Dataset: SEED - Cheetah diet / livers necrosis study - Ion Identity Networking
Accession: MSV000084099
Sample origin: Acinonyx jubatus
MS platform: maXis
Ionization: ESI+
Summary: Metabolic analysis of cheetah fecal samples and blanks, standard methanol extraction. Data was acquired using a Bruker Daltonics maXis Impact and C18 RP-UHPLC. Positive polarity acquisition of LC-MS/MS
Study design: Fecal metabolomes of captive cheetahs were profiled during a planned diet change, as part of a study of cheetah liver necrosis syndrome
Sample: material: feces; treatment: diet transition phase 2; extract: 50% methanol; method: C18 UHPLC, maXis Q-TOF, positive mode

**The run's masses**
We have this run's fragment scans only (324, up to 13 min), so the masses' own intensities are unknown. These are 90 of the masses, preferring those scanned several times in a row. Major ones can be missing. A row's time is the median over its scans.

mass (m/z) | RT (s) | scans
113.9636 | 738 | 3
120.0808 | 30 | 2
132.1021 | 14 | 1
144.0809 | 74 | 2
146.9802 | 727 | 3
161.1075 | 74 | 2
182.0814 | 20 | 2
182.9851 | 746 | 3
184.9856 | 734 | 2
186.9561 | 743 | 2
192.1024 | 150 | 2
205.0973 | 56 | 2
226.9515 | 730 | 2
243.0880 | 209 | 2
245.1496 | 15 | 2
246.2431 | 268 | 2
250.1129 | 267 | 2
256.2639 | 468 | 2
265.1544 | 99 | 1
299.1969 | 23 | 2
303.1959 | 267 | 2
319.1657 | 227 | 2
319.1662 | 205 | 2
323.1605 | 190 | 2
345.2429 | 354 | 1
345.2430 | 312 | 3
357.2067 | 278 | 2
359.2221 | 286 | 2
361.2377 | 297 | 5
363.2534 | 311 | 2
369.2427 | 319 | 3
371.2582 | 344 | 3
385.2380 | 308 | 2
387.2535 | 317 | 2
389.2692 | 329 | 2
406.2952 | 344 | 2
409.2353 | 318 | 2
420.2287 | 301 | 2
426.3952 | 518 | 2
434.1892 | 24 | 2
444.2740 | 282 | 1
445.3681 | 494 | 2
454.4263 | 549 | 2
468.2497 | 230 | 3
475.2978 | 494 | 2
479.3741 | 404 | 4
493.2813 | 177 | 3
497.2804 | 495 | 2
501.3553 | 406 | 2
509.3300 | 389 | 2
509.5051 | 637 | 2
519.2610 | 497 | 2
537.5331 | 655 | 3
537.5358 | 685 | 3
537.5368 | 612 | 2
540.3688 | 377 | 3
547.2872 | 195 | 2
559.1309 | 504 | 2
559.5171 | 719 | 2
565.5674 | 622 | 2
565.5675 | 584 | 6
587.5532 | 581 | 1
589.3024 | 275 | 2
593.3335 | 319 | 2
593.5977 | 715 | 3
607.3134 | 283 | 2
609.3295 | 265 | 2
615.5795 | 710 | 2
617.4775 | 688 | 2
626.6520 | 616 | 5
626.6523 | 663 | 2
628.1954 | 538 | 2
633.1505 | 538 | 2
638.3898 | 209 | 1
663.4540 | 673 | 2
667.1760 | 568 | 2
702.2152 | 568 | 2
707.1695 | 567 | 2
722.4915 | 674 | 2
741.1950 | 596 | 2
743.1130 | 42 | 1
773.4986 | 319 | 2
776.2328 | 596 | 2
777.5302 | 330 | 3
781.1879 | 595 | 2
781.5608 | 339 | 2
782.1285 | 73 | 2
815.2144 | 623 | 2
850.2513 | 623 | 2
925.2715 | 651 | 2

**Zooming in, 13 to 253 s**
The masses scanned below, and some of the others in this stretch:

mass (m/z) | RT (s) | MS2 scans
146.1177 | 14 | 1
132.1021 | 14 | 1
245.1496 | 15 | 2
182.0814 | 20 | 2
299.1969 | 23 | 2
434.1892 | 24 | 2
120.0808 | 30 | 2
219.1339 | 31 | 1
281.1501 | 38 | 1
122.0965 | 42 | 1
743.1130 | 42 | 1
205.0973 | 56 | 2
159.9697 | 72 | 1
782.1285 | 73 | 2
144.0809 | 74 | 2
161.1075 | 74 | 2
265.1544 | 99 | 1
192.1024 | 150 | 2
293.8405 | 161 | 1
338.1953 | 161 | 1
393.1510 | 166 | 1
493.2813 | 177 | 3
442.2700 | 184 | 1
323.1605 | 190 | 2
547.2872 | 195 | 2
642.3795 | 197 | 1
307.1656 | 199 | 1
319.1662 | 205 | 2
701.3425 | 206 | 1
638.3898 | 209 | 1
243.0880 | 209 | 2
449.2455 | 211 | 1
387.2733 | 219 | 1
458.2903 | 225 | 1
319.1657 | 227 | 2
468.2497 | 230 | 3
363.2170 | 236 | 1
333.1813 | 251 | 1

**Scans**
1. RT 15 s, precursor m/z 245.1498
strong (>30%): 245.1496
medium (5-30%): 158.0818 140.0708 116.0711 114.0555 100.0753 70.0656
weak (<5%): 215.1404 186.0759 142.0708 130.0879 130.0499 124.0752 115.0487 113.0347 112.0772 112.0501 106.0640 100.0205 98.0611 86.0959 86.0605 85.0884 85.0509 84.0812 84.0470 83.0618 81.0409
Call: C11H21N2O4+; most likely C11H21N2O4 as [M]+. No structure assigned. Estimated probability 0.92. Likely class: Carboxylic acids and derivatives.
Assigned peaks: 70.0656 C4H8N+; 84.0812 C5H10N+; 86.0959 C5H12N+; 98.0611 C5H8NO+; 100.0753 C5H10NO+; 113.0347 C4H5N2O2+; 114.0555 C5H8NO2+; 116.0711 C5H10NO2+; 124.0752 C7H10NO+; 130.0499 C5H8NO3+; 140.0708 C7H10NO2+; 158.0818 C7H12NO3+ loss of C4H9NO; 186.0759 C8H12NO4+ loss of C3H9N; 245.1496 C11H21N2O4+ precursor
Ranked candidates for C11H21N2O4 [M]+: C[N+](C)(C)C(CO)C(=O)N1CCCC1C(=O)O (in silico), p=0.18; something else, p=0.82

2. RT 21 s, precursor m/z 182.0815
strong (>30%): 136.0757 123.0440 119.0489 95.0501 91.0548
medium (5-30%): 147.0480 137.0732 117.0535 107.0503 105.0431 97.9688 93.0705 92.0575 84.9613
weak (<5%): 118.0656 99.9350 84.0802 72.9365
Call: [M+H]+, C9H11NO3, NC(Cc1ccc(O)cc1)C(=O)O, Tyrosine [level 2] The spectrum does not separate it from 3-Hydroxyphenylalanine (NC(Cc1cccc(O)c1)C(=O)O). Compound class: Organic acids and derivatives / Carboxylic acids and derivatives.
Assigned peaks: 91.0548 C7H7+ loss of C2H5NO3; 95.0501 C6H7O+ loss of C3H5NO2; 118.0656 C8H8N+ loss of CH2O2 + H2O; 119.0489 C8H7O+ loss of CH5NO2; 123.0440 C7H7O2+ loss of C2H5NO; 136.0757 C8H10NO+ loss of CH2O2

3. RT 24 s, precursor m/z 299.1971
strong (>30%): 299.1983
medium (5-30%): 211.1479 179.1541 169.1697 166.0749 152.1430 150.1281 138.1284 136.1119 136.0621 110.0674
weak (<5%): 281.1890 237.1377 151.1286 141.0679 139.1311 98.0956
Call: C15H27N2O4+; most likely C15H26N2O4 as [M+H]+. No structure assigned. Estimated probability 0.94. Likely class: Quinolizidines.
Assigned peaks: 98.0956 C6H12N+; 136.1119 C9H14N+; 138.1284 C9H16N+; 150.1281 C10H16N+; 152.1430 C10H18N+; 166.0749 C8H10N2O2+•; 169.1697 C10H21N2+; 179.1541 C11H19N2+; 299.1983 C15H27N2O4+ precursor
Ranked candidates for C15H26N2O4 [M+H]+: O=C(O)CCC(O)C(=O)NCC1CCCN2CCCCC12 (in silico), p=0.16; O=C(CC(O)CO)C(=O)NCC1CCCN2CCCCC12 (in silico), p=0.03; something else, p=0.81

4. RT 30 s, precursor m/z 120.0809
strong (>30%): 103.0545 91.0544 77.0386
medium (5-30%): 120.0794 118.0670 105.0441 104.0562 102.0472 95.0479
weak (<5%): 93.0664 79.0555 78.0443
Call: Composition C8H10N+; not identified further. Estimated probability 1.00.
Assigned peaks: 77.0386 C6H5+ loss of C2H5N; 91.0544 C7H7+ loss of CH3N; 103.0545 C8H7+ loss of NH3

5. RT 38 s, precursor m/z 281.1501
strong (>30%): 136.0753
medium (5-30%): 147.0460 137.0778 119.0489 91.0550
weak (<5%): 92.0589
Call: Tyrosyl-Valine, CC(C)C(NC(=O)C(N)Cc1ccc(O)cc1)C(=O)O or a close isomer (C14H20N2O4, [M+H]+). Estimated probability 0.98. Likely class: Carboxylic acids and derivatives.
Assigned peaks: 91.0550 C7H7+; 119.0489 C8H7O+; 136.0753 C8H10NO+

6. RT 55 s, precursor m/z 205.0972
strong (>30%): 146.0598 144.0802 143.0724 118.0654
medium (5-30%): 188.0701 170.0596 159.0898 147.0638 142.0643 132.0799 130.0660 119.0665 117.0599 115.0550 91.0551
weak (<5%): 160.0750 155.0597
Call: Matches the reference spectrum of Tryptophan. Formula C11H12N2O2, ion [M+H]+, structure NC(Cc1c[nH]c2ccccc12)C(=O)O. A positional isomer or stereoisomer could give the same spectrum. Class: Indoles and derivatives.
Assigned peaks: 91.0551 C7H7+; 115.0550 C9H7+ loss of C2H6N2O2; 118.0654 C8H8N+ (*c1c[nH]c2ccccc12); 130.0660 C9H8N+ indolylmethyl (quinolinium); 143.0724 C10H9N+•; 144.0802 C10H10N+ loss of CH3NO2; 146.0598 C9H8NO+ loss of C2H5NO; 170.0596 C11H8NO+ loss of H2O + NH3; 188.0701 C11H10NO2+ loss of NH3

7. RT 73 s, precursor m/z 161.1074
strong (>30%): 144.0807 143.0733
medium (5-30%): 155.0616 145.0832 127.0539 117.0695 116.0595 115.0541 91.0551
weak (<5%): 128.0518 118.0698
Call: Composition C10H13N2+; not identified further. Estimated probability 1.00. Likely class: Indoles and derivatives.
Assigned peaks: 91.0551 C7H7+ loss of C3H6N2; 115.0541 C9H7+ loss of CH6N2; 117.0695 C9H9+ loss of CH4N2; 143.0733 C10H9N+•; 144.0807 C10H10N+ loss of NH3

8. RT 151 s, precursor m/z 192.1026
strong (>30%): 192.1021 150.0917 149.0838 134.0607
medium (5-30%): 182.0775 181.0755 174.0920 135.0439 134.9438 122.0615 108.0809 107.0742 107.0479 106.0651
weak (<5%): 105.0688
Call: Composition C11H14NO2+; not identified further. Estimated probability 1.00. Likely class: Pyridines and derivatives.
Assigned peaks: 106.0651 C7H8N+ loss of C4H6O2; 108.0809 C7H10N+ loss of C4H4O2; 134.0607 C8H8NO+ loss of C3H6O; 135.0439 C8H7O2+ loss of C3H7N; 149.0838 C9H11NO+•; 150.0917 C9H12NO+ loss of C2H2O; 174.0920 C11H12NO+ loss of H2O; 192.1021 C11H14NO2+ precursor

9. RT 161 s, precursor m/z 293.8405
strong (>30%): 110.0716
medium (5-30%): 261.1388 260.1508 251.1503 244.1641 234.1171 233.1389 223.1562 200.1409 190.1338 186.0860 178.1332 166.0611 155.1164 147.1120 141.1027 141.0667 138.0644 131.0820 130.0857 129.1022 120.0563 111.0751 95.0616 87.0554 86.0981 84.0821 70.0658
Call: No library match. No formula scored well. Low-mass fragments fit 87.0554 C3H7N2O+, 70.0658 C4H8N+.

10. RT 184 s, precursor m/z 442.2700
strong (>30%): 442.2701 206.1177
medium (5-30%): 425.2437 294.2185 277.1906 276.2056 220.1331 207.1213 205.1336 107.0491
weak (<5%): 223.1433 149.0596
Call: C25H36N3O4+; most likely C25H35N3O4 as [M+H]+. No structure assigned. Estimated probability 0.88. Likely class: Phenols.
Assigned peaks: 107.0491 C7H7O+; 205.1336 C12H17N2O+; 206.1177 C12H16NO2+; 220.1331 C13H18NO2+; 277.1906 C16H25N2O2+; 294.2185 C16H28N3O2+; 425.2437 C25H33N2O4+ loss of NH3; 442.2701 C25H36N3O4+ precursor
Ranked candidates for C25H35N3O4 [M+H]+: NCCCCN(CCCNC(=O)CCc1ccc(O)cc1)C(=O)CCc1ccc(O)cc1 (in silico), p=0.11; O=C(CCc1ccc(O)cc1)NCCCCNCCCNC(=O)CCc1ccc(O)cc1 (in silico), p=0.05; something else, p=0.84

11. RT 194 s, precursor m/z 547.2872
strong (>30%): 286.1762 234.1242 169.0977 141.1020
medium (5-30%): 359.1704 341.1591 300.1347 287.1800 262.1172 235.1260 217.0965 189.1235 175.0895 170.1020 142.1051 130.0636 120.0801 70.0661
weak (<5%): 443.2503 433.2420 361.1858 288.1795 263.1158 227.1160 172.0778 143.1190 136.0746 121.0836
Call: C26H39N6O7+; most likely C26H38N6O7 as [M+H]+. No structure assigned. Estimated probability 0.99. Likely class: Polypeptides.
Assigned peaks: 70.0661 C4H8N+; 120.0801 C8H10N+; 141.1020 C7H13N2O+; 169.0977 C8H13N2O2+; 189.1235 C8H17N2O3+; 234.1242 C12H16N3O2+; 286.1762 C13H24N3O4+; 300.1347 C16H18N3O3+; 341.1591 C17H25O7+; 359.1704 C15H25N3O7+•; 443.2503 C20H35N4O7+
Ranked candidates for C26H38N6O7 [M+H]+: CC(NC(=O)C1CCCN1C(=O)C(Cc1ccccc1)NC(=O)C(N)CC(N)=O)C(=O)NC(C(=O)O)C(C)C (in silico), p=0.23; something else, p=0.77

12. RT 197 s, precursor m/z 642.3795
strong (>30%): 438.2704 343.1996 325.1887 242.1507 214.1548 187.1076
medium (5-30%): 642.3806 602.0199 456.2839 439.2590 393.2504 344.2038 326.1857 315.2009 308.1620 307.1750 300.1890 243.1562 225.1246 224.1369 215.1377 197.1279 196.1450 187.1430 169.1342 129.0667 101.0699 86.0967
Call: C29H52N7O9+; most likely C29H51N7O9 as [M+H]+. No structure assigned. Estimated probability 0.93.
Assigned peaks: 86.0967 C5H12N+; 129.0667 C5H9N2O2+; 169.1342 C9H17N2O+; 187.1076 C8H15N2O3+; 196.1450 C10H18N3O+; 197.1279 C10H17N2O2+; 214.1548 C10H20N3O2+; 225.1246 C11H17N2O3+; 242.1507 C11H20N3O3+; 300.1890 C9H26N5O6+; 307.1750 C14H27O7+; 315.2009 C12H25N7O3+•; 393.2504 C20H33N4O4+; 439.2590 C26H35N2O4+; 642.3806 C29H52N7O9+ precursor

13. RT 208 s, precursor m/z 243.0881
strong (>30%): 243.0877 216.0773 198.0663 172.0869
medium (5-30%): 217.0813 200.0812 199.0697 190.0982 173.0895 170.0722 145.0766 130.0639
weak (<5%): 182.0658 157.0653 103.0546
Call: [M+H]+ of lumichrome (C12H10N4O2); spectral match. n1c2cc(C)c(C)cc2nc2[nH]c(=O)[nH]c(=O)c12. Class: Organoheterocyclic compounds / Pteridines and derivatives.
Assigned peaks: 103.0546 C8H7+; 145.0766 C9H9N2+ loss of C3H2N2O2; 170.0722 C10H8N3+ loss of C2H3NO2; 172.0869 C10H10N3+ loss of C2HNO2; 198.0663 C11H8N3O+ loss of CH3NO; 200.0812 C11H10N3O+ loss of HNCO; 216.0773 C11H10N3O2+ loss of HCN; 243.0877 C12H11N4O2+ precursor

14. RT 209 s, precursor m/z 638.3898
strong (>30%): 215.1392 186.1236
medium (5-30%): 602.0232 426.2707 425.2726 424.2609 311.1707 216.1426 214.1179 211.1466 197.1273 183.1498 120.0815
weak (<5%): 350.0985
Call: C30H52N7O8+; most likely C30H51N7O8 as [M+H]+. No structure assigned. Estimated probability 0.91. Likely class: Polypeptides.
Assigned peaks: 120.0815 C8H10N+; 183.1498 C10H19N2O+; 186.1236 C8H16N3O2+; 214.1179 C7H14N6O2+•; 215.1392 C10H19N2O3+; 350.0985 C15H16N3O7+; 425.2726 C16H37N6O7+; 426.2707 C20H36N5O5+

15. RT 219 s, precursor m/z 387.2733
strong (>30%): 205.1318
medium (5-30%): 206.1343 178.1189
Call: Composition C20H36N4NaO2+; not identified further. Estimated probability 0.98.
Assigned peaks: 205.1318 C10H18N2NaO+

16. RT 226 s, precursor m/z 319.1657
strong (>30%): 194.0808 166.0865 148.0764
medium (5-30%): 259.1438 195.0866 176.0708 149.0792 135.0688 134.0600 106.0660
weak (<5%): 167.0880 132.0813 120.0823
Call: C17H23N2O4+; most likely C17H22N2O4 as [M+H]+. No structure assigned. Estimated probability 0.88.
Assigned peaks: 106.0660 C7H8N+; 132.0813 C9H10N+; 134.0600 C8H8NO+; 135.0688 C8H9NO+•; 148.0764 C9H10NO+; 166.0865 C9H12NO2+; 176.0708 C10H10NO2+; 194.0808 C10H12NO3+; 259.1438 C15H19N2O2+ loss of C2H4O2

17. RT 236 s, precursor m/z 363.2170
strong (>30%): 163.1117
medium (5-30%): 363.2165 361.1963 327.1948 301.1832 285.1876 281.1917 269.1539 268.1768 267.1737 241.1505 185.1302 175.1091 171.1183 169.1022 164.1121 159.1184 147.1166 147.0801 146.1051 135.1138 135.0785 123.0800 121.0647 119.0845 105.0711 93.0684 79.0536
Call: C21H31O5+; most likely C21H30O5 as [M+H]+. No structure assigned. Estimated probability 0.92. Likely class: Steroids and steroid derivatives.
Assigned peaks: 79.0536 C6H7+; 121.0647 C8H9O+; 123.0800 C8H11O+; 147.0801 C10H11O+; 147.1166 C11H15+; 163.1117 C11H15O+; 169.1022 C13H13+; 269.1539 C18H21O2+; 327.1948 C21H27O3+ loss of 2 H2O; 363.2165 C21H31O5+ precursor
Ranked candidates for C21H30O5 [M+H]+: CC12CCC(=O)C=C1CCC1C2C(=O)CC2(C)C1CCC2(O)C(O)CO, p=0.16; CC(=O)C1C(O)C(O)C2C3CCC4=CC(=O)CCC4(C)C3C(O)CC12C, p=0.03; CC12CCC(=O)C=C1CCC1C2C(=O)CC2(C)C(C(O)CO)CCC12O, p=0.03; something else, p=0.78

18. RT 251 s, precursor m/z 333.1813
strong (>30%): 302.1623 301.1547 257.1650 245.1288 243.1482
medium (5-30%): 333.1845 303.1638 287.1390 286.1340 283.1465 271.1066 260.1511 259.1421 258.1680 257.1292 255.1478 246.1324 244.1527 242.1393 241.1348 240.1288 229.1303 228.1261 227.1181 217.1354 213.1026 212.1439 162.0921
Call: C18H25N2O4+; most likely C18H24N2O4 as [M+H]+. No structure assigned. Estimated probability 0.91.
Assigned peaks: 162.0921 C10H12NO+; 212.1439 C15H18N+; 213.1026 C13H13N2O+; 227.1181 C14H15N2O+; 228.1261 C14H16N2O+•; 241.1348 C15H17N2O+ loss of C3H8O3; 242.1393 C12H20NO4+ loss of C6H5N; 245.1288 C14H17N2O2+ loss of C4H8O2; 257.1292 C15H17N2O2+ loss of C3H8O2; 257.1650 C16H21N2O+ loss of C2H4O3; 287.1390 C16H19N2O3+ loss of C2H6O; 301.1547 C17H21N2O3+ loss of CH4O; 302.1623 C17H22N2O3+•; 333.1845 C18H25N2O4+ precursor

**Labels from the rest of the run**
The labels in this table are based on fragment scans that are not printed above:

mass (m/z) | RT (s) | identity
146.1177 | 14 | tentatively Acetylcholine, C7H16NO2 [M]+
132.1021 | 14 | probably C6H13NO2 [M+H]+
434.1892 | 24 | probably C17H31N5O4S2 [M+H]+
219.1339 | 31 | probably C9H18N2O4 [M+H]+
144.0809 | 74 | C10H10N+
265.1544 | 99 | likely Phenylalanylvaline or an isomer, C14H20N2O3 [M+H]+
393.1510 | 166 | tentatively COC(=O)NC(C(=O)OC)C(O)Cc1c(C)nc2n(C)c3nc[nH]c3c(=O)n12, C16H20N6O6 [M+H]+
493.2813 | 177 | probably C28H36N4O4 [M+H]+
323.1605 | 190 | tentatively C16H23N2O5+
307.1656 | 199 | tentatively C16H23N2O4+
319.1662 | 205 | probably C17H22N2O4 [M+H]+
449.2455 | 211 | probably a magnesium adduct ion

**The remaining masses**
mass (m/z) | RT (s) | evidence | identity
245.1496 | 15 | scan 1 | probably C11H21N2O4 [M]+
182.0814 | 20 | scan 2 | putatively Tyrosine or an isomer, C9H11NO3 [M+H]+
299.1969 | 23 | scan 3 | probably C15H26N2O4 [M+H]+
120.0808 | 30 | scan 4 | C8H10N+
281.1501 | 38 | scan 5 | Tyrosyl-Valine or an isomer, C14H20N2O4 [M+H]+
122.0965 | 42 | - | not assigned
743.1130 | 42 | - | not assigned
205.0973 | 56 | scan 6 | putatively Tryptophan, C11H12N2O2 [M+H]+
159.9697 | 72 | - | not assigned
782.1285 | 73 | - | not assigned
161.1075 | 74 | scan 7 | C10H13N2+
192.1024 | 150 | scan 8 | C11H14NO2+
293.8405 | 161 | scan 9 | not assigned
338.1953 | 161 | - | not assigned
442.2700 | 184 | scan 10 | probably C25H35N3O4 [M+H]+
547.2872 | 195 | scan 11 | probably C26H38N6O7 [M+H]+
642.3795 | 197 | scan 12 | probably C29H51N7O9 [M+H]+
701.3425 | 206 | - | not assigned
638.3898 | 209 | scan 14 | probably C30H51N7O8 [M+H]+
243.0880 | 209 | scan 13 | putatively lumichrome, C12H10N4O2 [M+H]+
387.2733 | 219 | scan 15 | C20H36N4NaO2+
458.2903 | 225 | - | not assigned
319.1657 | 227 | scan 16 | probably C17H22N2O4 [M+H]+
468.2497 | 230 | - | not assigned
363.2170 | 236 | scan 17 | probably C21H30O5 [M+H]+
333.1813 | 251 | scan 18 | probably C18H24N2O4 [M+H]+